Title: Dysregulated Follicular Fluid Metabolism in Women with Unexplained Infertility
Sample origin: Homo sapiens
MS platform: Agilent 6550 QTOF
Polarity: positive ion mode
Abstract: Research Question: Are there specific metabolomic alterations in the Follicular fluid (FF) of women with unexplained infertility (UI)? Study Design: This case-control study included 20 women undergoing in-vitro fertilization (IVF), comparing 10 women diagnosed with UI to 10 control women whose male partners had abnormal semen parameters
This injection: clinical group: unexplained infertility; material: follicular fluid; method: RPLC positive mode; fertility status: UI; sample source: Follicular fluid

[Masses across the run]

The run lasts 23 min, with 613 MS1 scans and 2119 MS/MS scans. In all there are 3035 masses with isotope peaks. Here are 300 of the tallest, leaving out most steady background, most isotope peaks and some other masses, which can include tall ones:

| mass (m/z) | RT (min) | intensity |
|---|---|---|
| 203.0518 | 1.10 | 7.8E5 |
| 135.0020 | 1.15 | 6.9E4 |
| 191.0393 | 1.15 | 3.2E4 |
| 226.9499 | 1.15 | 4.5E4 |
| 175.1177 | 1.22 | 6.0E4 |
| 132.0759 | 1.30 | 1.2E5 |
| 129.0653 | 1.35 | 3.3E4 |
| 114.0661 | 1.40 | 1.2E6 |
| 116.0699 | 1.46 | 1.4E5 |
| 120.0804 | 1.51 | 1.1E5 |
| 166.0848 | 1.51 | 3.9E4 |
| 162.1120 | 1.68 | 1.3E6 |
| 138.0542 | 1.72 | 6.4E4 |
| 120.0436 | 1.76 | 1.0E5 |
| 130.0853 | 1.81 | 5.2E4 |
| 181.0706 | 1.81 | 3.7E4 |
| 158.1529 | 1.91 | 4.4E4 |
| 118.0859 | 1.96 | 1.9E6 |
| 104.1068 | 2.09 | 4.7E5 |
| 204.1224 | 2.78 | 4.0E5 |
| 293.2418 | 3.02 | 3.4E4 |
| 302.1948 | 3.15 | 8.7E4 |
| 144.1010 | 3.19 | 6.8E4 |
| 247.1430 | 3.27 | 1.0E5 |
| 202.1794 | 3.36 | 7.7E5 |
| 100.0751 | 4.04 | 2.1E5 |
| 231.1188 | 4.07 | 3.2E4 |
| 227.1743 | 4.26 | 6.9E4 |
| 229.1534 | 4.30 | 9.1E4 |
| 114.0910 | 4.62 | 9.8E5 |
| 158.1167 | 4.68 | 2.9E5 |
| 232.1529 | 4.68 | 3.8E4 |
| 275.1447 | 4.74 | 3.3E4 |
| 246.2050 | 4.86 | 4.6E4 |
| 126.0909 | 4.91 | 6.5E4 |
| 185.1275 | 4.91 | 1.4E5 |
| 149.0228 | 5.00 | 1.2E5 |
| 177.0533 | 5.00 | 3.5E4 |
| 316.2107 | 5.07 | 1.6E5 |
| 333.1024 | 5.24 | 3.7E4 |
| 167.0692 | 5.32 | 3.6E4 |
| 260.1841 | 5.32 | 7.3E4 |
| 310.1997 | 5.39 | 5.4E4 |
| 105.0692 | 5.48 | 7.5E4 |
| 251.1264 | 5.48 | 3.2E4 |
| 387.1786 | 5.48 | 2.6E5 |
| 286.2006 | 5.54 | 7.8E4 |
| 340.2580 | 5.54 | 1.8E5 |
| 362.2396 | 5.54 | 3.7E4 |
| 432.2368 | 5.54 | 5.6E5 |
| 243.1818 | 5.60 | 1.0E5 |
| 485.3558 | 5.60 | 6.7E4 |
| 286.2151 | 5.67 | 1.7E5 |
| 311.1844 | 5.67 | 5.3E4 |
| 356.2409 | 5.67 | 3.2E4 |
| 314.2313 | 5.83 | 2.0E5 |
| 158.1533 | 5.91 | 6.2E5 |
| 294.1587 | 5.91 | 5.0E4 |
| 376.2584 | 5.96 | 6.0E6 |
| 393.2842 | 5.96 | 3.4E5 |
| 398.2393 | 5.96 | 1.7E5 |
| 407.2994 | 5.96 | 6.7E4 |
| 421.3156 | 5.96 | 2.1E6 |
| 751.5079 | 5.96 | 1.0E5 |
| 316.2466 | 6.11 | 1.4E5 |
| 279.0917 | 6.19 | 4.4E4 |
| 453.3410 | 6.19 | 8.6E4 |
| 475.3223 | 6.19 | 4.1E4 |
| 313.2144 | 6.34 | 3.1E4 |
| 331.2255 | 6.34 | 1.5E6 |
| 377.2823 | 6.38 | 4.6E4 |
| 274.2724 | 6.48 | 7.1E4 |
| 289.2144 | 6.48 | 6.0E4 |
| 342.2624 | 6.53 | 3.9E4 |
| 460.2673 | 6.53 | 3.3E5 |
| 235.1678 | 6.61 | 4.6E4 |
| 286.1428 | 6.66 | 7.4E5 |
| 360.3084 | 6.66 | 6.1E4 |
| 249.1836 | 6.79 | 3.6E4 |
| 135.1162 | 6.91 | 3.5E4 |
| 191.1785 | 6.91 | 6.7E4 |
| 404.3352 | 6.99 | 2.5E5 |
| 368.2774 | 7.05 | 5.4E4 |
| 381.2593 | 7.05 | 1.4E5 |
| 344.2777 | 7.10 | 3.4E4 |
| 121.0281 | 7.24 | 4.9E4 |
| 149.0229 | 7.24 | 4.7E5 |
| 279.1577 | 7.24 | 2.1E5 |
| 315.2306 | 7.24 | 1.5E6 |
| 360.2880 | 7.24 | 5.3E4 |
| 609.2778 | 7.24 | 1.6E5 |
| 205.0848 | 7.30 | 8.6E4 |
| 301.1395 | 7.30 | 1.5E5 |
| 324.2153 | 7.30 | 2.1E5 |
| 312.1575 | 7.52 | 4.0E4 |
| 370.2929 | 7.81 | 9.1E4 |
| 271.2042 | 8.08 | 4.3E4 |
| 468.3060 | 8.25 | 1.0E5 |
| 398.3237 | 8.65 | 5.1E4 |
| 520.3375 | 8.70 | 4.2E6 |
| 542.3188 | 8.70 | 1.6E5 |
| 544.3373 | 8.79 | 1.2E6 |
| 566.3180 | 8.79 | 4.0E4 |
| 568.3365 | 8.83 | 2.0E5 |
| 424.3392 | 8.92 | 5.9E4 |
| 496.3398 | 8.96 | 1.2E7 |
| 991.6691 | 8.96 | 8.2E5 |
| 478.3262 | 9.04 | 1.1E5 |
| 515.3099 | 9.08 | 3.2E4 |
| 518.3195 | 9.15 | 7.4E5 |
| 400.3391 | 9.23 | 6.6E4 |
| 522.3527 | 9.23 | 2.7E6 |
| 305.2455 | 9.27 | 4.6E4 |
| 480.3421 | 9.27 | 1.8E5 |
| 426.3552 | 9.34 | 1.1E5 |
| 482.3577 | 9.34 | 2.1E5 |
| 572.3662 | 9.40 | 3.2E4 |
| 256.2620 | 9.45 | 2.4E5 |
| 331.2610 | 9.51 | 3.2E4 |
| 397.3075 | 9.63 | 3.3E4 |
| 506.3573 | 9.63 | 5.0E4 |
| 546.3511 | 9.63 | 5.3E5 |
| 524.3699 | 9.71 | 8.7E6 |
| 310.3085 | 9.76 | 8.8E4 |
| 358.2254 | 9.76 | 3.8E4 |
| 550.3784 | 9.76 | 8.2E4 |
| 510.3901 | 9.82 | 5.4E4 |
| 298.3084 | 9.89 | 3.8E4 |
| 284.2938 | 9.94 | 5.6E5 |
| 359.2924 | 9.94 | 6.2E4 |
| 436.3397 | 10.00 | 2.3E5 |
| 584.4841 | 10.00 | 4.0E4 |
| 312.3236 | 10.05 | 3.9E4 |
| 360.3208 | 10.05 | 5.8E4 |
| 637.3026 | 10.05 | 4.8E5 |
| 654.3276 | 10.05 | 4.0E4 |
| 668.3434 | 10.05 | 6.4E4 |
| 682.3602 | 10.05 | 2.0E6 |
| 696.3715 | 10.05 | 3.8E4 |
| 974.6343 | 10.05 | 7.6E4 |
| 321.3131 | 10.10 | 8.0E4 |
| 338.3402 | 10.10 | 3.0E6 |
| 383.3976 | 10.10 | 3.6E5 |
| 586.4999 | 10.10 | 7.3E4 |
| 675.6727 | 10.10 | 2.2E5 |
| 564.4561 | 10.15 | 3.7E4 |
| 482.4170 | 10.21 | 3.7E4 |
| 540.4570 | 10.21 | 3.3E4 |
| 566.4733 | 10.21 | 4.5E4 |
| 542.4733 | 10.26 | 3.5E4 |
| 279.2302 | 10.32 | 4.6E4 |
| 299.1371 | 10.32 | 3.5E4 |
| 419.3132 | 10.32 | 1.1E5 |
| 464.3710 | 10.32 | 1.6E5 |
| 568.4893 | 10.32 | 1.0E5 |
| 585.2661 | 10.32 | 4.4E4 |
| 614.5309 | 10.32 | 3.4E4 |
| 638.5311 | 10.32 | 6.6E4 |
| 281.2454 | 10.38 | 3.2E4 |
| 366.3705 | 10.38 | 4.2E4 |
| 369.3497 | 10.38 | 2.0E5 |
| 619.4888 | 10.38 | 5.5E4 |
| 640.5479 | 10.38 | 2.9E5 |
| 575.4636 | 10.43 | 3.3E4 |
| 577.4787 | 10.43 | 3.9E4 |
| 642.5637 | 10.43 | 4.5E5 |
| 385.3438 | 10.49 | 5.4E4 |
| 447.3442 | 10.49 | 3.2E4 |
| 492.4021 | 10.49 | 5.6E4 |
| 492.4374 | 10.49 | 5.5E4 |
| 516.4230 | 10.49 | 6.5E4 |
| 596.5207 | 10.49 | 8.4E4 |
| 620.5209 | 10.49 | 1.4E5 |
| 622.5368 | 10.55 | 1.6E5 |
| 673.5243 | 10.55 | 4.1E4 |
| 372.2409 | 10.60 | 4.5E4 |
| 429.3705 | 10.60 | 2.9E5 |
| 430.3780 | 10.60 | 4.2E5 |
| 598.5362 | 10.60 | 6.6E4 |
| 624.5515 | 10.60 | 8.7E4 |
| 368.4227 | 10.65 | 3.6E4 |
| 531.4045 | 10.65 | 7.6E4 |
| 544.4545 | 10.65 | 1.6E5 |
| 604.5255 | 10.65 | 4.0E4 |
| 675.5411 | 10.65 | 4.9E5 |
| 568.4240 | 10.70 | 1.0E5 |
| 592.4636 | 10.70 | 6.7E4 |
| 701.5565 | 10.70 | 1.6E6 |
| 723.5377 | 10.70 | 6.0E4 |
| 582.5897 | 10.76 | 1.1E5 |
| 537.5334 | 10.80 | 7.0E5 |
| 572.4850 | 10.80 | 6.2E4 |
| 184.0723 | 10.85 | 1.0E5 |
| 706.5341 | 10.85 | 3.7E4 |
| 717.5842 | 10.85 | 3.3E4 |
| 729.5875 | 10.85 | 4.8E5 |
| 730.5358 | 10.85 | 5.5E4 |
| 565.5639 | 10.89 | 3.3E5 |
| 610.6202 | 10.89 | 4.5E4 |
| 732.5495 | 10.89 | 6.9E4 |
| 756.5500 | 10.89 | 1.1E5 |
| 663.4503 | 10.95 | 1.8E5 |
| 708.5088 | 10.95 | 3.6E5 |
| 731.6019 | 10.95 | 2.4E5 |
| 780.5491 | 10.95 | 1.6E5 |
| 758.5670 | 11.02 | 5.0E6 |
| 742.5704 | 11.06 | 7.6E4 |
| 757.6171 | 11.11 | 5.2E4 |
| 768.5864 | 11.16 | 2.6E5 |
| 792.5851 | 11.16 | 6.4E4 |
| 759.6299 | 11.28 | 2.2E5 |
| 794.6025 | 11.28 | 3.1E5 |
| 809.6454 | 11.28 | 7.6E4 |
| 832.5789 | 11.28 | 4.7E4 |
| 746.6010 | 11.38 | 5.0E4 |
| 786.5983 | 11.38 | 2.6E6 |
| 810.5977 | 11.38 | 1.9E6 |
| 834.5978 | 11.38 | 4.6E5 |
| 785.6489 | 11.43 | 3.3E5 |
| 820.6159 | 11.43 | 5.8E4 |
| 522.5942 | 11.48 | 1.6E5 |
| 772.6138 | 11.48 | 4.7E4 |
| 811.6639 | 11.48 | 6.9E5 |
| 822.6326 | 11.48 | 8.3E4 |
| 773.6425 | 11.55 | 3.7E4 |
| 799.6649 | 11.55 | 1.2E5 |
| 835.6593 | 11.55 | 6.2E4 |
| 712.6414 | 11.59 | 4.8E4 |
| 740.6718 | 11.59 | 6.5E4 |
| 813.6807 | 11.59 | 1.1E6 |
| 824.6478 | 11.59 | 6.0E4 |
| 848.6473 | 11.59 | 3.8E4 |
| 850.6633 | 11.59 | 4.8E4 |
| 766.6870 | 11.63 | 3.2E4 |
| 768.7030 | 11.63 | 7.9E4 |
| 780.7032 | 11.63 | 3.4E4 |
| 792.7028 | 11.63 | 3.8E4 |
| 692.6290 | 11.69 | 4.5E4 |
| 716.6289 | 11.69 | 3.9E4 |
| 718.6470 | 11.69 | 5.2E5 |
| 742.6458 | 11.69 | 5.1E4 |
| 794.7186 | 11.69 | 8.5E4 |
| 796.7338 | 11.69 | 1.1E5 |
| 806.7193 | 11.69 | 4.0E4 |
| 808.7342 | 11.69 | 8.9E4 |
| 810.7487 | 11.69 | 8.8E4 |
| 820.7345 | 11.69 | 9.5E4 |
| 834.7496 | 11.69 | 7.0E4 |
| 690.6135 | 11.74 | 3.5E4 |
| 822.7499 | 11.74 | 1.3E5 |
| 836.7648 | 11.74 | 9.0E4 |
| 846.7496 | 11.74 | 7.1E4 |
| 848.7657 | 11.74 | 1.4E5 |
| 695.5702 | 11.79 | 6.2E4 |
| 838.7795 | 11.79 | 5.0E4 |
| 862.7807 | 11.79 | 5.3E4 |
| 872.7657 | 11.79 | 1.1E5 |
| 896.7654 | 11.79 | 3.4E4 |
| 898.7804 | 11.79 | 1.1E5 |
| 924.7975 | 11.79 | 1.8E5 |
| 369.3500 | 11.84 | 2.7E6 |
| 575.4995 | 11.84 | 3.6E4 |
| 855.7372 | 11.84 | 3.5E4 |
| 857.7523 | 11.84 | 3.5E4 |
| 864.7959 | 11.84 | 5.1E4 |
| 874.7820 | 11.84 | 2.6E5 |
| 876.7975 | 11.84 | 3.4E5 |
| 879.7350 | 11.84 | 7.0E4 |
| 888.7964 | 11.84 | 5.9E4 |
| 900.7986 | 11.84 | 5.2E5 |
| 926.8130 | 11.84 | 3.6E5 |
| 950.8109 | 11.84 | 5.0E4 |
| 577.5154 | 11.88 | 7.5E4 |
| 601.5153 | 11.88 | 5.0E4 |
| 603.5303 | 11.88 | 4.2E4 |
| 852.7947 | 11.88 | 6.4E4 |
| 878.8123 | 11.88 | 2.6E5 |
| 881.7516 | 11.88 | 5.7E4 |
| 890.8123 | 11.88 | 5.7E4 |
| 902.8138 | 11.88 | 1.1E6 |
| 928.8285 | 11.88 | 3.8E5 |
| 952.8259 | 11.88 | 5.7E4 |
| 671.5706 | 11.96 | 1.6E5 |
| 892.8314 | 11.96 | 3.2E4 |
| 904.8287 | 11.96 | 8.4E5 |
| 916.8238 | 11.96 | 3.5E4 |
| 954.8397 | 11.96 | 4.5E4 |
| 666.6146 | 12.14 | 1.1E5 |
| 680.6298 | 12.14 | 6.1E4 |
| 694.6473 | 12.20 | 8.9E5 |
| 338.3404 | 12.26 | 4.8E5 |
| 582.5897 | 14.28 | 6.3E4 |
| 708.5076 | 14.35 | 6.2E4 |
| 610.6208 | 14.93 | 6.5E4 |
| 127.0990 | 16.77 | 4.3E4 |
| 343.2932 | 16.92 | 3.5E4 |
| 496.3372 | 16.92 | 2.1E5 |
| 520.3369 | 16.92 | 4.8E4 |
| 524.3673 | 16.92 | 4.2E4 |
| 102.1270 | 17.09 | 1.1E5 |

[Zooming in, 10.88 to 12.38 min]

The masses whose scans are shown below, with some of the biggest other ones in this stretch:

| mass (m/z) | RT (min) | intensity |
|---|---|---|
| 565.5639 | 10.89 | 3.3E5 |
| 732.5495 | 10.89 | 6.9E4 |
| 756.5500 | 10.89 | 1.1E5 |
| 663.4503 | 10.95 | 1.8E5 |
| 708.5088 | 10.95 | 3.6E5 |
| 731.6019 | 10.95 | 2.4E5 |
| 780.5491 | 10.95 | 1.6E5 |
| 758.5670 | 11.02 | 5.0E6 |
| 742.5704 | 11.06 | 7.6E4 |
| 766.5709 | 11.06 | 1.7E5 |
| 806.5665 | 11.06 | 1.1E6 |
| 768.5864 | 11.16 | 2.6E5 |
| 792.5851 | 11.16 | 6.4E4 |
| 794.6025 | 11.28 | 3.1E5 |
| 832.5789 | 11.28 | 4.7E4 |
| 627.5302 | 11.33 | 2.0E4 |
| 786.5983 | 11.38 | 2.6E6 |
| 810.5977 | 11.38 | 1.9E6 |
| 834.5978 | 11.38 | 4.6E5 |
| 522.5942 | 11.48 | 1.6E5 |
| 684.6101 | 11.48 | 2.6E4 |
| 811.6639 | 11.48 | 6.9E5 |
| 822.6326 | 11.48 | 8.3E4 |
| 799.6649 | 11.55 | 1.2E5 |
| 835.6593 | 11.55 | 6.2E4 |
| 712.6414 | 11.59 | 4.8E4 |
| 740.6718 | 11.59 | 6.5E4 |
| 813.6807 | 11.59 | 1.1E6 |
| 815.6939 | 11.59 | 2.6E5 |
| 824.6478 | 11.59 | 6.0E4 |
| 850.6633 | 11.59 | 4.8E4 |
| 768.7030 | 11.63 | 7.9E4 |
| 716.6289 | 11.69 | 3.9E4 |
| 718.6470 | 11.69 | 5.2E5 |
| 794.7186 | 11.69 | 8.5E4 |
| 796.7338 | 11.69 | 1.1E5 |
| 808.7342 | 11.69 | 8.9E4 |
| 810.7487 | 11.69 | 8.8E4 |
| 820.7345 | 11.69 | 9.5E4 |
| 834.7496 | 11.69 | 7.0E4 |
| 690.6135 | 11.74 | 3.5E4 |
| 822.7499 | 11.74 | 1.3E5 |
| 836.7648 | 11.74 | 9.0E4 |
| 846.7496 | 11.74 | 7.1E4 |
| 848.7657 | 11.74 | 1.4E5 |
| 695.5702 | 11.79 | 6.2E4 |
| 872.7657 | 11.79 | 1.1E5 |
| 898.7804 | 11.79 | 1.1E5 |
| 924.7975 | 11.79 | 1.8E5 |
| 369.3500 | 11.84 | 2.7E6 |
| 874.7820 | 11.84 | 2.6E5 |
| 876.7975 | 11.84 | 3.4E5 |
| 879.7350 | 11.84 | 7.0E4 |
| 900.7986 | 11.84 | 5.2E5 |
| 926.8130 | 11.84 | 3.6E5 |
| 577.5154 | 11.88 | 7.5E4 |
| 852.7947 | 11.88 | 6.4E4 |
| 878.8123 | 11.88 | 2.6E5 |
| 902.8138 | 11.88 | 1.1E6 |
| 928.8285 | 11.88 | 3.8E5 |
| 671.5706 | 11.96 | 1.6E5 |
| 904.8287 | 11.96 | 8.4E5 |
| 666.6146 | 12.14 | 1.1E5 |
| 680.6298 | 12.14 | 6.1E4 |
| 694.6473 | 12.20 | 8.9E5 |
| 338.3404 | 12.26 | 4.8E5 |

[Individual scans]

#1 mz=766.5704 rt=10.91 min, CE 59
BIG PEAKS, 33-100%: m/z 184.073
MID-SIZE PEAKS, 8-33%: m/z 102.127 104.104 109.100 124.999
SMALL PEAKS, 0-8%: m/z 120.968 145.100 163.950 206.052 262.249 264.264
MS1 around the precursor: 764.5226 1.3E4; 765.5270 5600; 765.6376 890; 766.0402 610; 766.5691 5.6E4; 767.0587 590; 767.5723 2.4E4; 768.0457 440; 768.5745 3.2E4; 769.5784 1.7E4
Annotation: The ion is C44H81NO7P+. Confidence 0.99.
Peak formulas, by exact mass:
- 102.127 = C6H16N+
- 109.100 = C8H13+
- 120.968 = C2H2O4P+
- 124.999 = C2H6O4P+
- 145.100 = C11H13+
- 184.073 = C5H15NO4P+

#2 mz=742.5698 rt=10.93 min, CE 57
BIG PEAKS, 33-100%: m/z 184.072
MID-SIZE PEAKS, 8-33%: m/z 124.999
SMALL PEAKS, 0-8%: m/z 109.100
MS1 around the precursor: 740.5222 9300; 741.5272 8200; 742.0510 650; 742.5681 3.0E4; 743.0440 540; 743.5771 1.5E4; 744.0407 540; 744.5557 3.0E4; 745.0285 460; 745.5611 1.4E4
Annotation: Level 3: PC O-34:3 | C42H80NO7P | [M+H]+. Sum composition; the individual chains are not resolved.
Peak formulas, by exact mass:
- 109.100 = C8H13+
- 124.999 = C2H6O4P+
- 184.072 = C5H15NO4P+

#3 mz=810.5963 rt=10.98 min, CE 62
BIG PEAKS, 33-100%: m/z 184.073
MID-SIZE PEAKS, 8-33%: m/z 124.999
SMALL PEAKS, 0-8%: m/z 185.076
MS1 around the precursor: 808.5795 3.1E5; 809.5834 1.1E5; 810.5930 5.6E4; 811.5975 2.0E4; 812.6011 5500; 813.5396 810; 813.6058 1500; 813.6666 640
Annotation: Lipid: PC 38:4 (C46H84NO8P, [M+H]+).
Peak formulas, by exact mass:
- 124.999 = C2H6O4P+
- 184.073 = C5H15NO4P+

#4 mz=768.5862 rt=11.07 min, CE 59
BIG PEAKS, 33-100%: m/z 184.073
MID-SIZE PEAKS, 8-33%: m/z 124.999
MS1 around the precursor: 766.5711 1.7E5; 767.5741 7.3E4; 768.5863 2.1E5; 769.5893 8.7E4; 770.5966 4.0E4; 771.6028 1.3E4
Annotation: ether phosphatidylcholine; PC O-36:4; C44H82NO7P; [M+H]+. Only the total of carbons and double bonds is known.
Peak formulas, by exact mass:
- 124.999 = C2H6O4P+
- 184.073 = C5H15NO4P+

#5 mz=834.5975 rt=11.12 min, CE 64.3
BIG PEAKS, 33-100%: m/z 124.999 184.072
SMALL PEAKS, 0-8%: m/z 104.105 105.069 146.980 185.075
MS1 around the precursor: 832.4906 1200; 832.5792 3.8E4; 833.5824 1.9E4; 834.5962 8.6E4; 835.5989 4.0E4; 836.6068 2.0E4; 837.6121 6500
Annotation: Probably PC 40:6, C48H84NO8P, as [M+H]+. Confidence 0.84.
Peak formulas, by exact mass:
- 105.069 = C8H9+
- 124.999 = C2H6O4P+
- 184.072 = C5H15NO4P+

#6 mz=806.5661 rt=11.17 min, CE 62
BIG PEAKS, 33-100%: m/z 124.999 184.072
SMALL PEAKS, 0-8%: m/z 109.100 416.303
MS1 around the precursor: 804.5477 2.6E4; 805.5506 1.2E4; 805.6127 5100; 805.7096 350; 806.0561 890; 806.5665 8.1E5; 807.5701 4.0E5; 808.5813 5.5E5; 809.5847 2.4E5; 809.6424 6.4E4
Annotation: Ion C46H81NO8P+, likely [M+H]+ of C46H80NO8P; structure open. Confidence 0.92.
Peak formulas, by exact mass:
- 109.100 = C8H13+
- 124.999 = C2H6O4P+
- 184.072 = C5H15NO4P+

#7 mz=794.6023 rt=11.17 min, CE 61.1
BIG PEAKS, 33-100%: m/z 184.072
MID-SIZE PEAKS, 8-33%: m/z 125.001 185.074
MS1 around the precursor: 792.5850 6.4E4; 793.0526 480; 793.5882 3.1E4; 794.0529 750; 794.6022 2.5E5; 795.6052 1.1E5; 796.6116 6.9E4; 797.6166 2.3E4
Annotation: Level 3: PC O-38:5 | C46H84NO7P | [M+H]+. Sum composition; the individual chains are not resolved.
Peak formulas, by exact mass:
- 184.072 = C5H15NO4P+

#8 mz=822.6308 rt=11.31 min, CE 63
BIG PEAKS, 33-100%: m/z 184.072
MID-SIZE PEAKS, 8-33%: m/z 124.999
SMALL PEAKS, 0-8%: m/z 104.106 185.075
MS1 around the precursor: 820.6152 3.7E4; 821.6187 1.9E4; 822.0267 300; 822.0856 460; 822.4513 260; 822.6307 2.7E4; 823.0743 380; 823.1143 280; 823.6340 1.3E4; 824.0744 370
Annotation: Lipid: PC O-40:5 (C48H88NO7P, [M+H]+). Only the total of carbons and double bonds is known.
Peak formulas, by exact mass:
- 104.106 = C5H14NO+
- 124.999 = C2H6O4P+
- 184.072 = C5H15NO4P+

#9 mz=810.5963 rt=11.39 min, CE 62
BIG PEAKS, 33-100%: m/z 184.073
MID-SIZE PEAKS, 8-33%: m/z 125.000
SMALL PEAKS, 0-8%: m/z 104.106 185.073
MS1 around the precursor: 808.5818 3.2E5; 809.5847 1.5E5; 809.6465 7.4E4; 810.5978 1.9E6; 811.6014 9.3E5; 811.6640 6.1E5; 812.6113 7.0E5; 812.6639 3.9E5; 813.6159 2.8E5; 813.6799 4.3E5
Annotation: PC 38:4, C46H84NO8P, [M+H]+; phosphatidylcholine by its class-specific fragments.
Peak formulas, by exact mass:
- 104.106 = C5H14NO+
- 125.000 = C2H6O4P+
- 184.073 = C5H15NO4P+

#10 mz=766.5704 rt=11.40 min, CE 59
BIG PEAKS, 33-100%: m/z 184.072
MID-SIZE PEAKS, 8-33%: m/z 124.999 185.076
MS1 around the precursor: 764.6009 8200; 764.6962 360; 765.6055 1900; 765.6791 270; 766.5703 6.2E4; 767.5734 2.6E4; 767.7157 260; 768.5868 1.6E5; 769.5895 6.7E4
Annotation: ether phosphatidylcholine; PC O-36:5; C44H80NO7P; [M+H]+.
Peak formulas, by exact mass:
- 124.999 = C2H6O4P+
- 184.072 = C5H15NO4P+

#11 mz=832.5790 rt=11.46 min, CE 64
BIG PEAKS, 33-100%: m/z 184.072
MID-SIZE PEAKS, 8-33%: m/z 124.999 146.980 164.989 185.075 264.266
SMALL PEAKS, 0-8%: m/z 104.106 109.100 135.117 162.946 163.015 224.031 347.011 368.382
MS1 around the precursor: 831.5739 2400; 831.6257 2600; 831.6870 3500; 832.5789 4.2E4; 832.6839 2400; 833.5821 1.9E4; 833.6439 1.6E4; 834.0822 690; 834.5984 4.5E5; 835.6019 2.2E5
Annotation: This mass peaks at the same time as that of scan 3, and together they fit one molecule, C46H84NO8P, as [M+H]+ there and [M+Na]+ here. Going by this scan only: By mass alone: 109.100 C8H13+, 104.106 C5H14NO+. Formula: undetermined. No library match.

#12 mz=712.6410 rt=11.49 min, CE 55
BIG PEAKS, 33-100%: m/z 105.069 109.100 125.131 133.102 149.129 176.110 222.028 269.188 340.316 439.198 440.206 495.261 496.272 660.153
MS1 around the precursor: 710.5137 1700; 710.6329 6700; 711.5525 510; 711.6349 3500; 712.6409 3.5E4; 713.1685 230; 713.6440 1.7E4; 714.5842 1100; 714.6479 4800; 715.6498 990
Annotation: Best ion formula, uncertain: C43H86NO6+. Much of the strong signal is not assigned to this ion.

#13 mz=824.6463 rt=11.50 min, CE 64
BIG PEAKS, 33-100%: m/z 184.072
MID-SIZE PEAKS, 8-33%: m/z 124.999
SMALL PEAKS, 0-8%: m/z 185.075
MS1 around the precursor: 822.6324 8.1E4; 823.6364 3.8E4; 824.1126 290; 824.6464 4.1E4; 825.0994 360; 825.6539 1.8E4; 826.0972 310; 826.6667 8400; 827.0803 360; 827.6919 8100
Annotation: ether phosphatidylcholine; PC O-40:4; C48H90NO7P; [M+H]+. Sum composition; the individual chains are not resolved.
Peak formulas, by exact mass:
- 124.999 = C2H6O4P+
- 184.072 = C5H15NO4P+

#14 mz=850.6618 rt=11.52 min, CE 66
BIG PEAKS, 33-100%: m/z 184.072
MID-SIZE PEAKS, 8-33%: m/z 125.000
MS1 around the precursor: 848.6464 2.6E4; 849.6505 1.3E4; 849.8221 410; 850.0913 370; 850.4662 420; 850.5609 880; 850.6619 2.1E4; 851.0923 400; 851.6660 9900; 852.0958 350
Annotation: [M+H]+ of PC O-42:5, C50H92NO7P (rule-based lipid annotation). Only the total of carbons and double bonds is known.
Peak formulas, by exact mass:
- 125.000 = C2H6O4P+
- 184.072 = C5H15NO4P+

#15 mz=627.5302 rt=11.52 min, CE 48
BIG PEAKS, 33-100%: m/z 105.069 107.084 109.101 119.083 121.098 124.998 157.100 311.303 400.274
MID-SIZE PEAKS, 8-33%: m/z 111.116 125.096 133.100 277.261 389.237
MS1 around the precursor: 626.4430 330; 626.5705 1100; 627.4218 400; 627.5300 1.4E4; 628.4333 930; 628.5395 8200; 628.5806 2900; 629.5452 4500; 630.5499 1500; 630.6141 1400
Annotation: Best ion formula, uncertain: C41H71O4+. Much of the strong signal is not assigned to this ion.

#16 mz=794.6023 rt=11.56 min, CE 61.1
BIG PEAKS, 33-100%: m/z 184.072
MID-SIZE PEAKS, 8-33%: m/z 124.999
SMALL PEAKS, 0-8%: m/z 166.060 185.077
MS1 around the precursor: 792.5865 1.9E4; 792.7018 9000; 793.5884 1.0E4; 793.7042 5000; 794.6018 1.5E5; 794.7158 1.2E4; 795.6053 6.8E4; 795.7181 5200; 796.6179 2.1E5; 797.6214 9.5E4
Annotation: ether phosphatidylcholine; PC O-38:5; C46H84NO7P; [M+H]+.
Peak formulas, by exact mass:
- 124.999 = C2H6O4P+
- 184.072 = C5H15NO4P+

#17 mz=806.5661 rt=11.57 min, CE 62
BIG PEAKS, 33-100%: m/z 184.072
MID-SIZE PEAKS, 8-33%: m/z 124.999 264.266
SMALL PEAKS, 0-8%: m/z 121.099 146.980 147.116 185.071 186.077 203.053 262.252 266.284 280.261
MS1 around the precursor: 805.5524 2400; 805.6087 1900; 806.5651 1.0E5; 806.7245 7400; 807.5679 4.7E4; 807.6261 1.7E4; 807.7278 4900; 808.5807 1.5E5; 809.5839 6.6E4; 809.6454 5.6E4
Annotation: Ion C46H81NO8P+, likely [M+H]+ of C46H80NO8P; structure open. Confidence 0.88. Class: Glycerophospholipids.
Peak formulas, by exact mass:
- 124.999 = C2H6O4P+
- 147.116 = C11H15+
- 184.072 = C5H15NO4P+
- 262.252 = C18H32N+
- 280.261 = C18H34NO+

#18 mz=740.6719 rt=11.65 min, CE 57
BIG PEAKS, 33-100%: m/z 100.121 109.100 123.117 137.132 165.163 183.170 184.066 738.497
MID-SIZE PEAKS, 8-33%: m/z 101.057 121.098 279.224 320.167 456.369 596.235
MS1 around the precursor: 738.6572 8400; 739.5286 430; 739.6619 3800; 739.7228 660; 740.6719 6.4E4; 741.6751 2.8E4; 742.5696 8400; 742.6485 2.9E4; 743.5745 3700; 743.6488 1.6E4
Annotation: Ion C45H90NO6+, likely [M+NH4]+ of C45H86O6; structure open.

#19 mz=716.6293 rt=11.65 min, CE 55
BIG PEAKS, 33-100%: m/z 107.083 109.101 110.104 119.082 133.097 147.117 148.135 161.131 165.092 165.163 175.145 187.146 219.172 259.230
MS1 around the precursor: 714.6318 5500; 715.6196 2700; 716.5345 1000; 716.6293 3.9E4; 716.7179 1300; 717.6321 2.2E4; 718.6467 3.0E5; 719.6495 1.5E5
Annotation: By mass alone: 161.131 C12H17+, 133.097 C5H13N2O2+, 109.101 C8H13+. Formula: undetermined. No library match.

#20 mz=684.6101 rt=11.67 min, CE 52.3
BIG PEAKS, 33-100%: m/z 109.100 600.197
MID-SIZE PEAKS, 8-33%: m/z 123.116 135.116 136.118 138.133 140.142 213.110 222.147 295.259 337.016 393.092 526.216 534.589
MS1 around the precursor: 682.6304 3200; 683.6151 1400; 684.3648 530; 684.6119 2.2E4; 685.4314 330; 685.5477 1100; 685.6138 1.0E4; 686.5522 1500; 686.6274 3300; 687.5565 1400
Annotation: Best ion formula, uncertain: C41H82NO6+. Much of the strong signal is not assigned to this ion.

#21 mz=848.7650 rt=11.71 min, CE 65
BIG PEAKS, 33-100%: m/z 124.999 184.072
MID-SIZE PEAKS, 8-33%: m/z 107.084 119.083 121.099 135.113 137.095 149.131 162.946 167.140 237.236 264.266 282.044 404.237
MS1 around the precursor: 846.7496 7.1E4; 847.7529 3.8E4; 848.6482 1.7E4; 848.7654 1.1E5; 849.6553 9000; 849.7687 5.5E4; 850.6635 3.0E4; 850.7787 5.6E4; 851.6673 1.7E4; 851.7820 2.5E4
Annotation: By mass alone: 149.131 C11H17+, 137.095 C9H13O+. Formula: undetermined. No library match.

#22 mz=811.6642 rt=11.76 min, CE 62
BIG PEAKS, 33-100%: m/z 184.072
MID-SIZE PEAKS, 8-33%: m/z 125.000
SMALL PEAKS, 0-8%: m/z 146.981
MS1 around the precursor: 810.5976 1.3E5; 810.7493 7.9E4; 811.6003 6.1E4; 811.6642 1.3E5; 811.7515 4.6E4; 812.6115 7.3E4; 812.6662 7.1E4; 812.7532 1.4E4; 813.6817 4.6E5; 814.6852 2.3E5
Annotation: Ion C47H92N2O6P+, likely [M+H]+ of C47H91N2O6P; structure open. Confidence 0.95. Class: Sphingolipids.
Peak formulas, by exact mass:
- 125.000 = C2H6O4P+
- 184.072 = C5H15NO4P+

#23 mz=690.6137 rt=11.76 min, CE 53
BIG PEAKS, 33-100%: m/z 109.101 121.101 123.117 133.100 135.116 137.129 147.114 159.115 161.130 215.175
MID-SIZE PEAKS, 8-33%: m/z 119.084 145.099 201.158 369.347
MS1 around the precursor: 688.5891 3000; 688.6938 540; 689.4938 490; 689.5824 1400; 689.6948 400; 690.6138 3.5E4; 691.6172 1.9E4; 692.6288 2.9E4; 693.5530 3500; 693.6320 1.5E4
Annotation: By mass alone: 159.115 C12H15+, 135.116 C10H15+, 133.100 C10H13+, 121.101 C9H13+, 119.084 C9H11+, 109.101 C8H13+. Formula: undetermined. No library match.

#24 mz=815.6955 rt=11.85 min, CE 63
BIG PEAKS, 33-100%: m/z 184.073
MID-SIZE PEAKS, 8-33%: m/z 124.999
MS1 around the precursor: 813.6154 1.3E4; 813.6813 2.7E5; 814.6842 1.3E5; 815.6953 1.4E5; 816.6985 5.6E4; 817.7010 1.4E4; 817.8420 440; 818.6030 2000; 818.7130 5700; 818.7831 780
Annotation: Fragments are those of a sphingomyelin. Mass fits SM 42:1;O2, C47H95N2O6P, as [M+H]+.
Peak formulas, by exact mass:
- 124.999 = C2H6O4P+
- 184.073 = C5H15NO4P+

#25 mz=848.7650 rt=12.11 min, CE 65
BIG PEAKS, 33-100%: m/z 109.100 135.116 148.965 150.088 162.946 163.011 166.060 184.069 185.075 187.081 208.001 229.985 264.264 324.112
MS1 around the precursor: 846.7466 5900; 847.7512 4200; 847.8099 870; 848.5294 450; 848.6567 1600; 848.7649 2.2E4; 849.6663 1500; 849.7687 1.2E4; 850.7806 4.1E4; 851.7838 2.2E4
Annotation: By mass alone: 135.116 C10H15+, 109.100 C8H13+. Formula: undetermined. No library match.

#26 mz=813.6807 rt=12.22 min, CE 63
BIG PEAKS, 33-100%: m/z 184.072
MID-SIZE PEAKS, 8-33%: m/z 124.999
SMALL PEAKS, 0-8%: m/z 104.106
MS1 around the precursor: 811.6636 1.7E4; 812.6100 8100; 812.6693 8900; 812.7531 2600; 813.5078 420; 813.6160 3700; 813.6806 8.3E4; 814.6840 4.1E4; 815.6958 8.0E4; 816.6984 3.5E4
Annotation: [M+H]+ of SM 42:2;O2, C47H93N2O6P. Confidence 0.96.
Peak formulas, by exact mass:
- 104.106 = C5H14NO+
- 124.999 = C2H6O4P+
- 184.072 = C5H15NO4P+

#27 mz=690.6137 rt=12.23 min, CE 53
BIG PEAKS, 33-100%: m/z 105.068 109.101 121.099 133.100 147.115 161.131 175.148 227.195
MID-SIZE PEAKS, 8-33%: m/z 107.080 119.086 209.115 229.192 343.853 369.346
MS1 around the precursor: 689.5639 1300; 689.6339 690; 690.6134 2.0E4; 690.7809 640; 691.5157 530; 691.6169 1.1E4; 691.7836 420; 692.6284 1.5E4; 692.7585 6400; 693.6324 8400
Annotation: By mass alone: 161.131 C12H17+, 147.115 C11H15+, 133.100 C10H13+, 109.101 C8H13+, 107.080 C3H11N2O2+. Candidate ion formulas, none certain: C40H85NO5P+, score 0.13. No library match.

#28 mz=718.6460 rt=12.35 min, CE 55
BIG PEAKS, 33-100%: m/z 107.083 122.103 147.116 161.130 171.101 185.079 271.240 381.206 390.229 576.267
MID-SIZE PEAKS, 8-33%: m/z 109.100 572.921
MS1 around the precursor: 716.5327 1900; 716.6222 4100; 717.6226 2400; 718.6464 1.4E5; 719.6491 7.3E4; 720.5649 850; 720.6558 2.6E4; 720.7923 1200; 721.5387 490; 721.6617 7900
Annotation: By mass alone: 147.116 C11H15+, 109.100 C8H13+. Formula: undetermined. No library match.

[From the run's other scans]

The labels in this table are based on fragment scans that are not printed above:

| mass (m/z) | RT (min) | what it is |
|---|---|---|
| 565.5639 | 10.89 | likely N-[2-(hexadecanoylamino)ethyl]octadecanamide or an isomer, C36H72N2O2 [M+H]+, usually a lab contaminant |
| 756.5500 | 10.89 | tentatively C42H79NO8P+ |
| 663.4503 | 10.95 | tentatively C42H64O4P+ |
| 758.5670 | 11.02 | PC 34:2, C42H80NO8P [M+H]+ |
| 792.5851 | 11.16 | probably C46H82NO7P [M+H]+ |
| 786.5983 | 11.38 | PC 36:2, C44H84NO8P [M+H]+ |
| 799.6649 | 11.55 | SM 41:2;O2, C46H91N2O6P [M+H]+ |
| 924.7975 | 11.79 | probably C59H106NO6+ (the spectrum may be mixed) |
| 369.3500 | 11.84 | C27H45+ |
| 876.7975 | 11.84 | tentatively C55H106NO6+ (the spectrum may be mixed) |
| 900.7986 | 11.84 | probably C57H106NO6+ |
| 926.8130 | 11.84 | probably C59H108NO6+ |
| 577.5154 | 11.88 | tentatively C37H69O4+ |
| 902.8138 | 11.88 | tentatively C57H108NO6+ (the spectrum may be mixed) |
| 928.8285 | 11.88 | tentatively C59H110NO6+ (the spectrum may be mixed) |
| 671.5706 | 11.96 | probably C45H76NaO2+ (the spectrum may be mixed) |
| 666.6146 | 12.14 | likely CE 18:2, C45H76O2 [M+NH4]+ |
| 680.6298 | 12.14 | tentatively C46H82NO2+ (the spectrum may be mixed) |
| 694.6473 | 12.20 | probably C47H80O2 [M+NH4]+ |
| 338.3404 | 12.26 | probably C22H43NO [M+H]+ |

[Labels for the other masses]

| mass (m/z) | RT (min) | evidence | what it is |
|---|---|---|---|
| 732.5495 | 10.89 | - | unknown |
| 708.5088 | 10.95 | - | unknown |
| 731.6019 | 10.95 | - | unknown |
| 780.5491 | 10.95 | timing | probably [M+Na]+ of the molecule that gives 758.5670 (PC 34:2) |
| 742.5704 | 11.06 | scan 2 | PC O-34:3, C42H80NO7P [M+H]+ |
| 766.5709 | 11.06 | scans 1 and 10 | PC O-36:5, C44H80NO7P [M+H]+ |
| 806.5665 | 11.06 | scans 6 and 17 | probably C46H80NO8P [M+H]+ |
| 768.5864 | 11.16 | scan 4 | PC O-36:4, C44H82NO7P [M+H]+ |
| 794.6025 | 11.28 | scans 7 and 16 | PC O-38:5, C46H84NO7P [M+H]+ |
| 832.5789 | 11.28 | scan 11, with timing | probably [M+Na]+ of the molecule that gives 810.5977 (PC 38:4) |
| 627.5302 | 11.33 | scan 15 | tentatively C41H71O4+ (the spectrum may be mixed) |
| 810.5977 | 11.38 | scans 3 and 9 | PC 38:4, C46H84NO8P [M+H]+ |
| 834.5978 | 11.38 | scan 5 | likely PC 40:6, C48H84NO8P [M+H]+ |
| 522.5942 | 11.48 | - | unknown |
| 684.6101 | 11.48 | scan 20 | tentatively C41H82NO6+ (the spectrum may be mixed) |
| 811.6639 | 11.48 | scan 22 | probably C47H91N2O6P [M+H]+ |
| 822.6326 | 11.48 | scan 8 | PC O-40:5, C48H88NO7P [M+H]+ |
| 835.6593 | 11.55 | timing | probably [M+Na]+ of the molecule that gives 813.6807 (SM 42:2;O2) |
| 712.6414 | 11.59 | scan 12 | tentatively C43H86NO6+ (the spectrum may be mixed) |
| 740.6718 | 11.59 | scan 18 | probably C45H86O6 [M+NH4]+ |
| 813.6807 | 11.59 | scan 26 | SM 42:2;O2, C47H93N2O6P [M+H]+ |
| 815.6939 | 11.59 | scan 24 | SM 42:1;O2, C47H95N2O6P [M+H]+ |
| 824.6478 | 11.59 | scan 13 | PC O-40:4, C48H90NO7P [M+H]+ |
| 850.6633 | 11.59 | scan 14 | PC O-42:5, C50H92NO7P [M+H]+ |
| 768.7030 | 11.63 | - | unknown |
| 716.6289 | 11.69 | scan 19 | unknown |
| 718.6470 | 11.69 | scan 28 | unknown |
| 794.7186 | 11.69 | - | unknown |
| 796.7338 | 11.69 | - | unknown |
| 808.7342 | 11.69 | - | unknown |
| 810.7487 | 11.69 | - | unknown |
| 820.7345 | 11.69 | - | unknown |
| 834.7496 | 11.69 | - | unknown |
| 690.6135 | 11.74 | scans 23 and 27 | unknown |
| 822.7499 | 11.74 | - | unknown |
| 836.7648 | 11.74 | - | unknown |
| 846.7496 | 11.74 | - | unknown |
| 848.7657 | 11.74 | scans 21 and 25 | unknown |
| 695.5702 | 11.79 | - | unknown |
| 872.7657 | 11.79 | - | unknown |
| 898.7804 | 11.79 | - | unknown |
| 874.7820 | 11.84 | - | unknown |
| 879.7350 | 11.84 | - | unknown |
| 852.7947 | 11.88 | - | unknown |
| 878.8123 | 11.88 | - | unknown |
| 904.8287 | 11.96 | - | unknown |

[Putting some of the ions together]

- At 11.02 min, 2 masses probably come from one molecule, PC 34:2 (C42H80NO8P): 758.5670 [M+H]+ and 780.5491 [M+Na]+.
- At 11.38 min, 2 masses probably come from one molecule, PC 38:4 (C46H84NO8P): 810.5977 [M+H]+ and 832.5789 [M+Na]+.
- At 11.59 min, 2 masses probably come from one molecule, SM 42:2;O2 (C47H93N2O6P): 813.6807 [M+H]+ and 835.6593 [M+Na]+.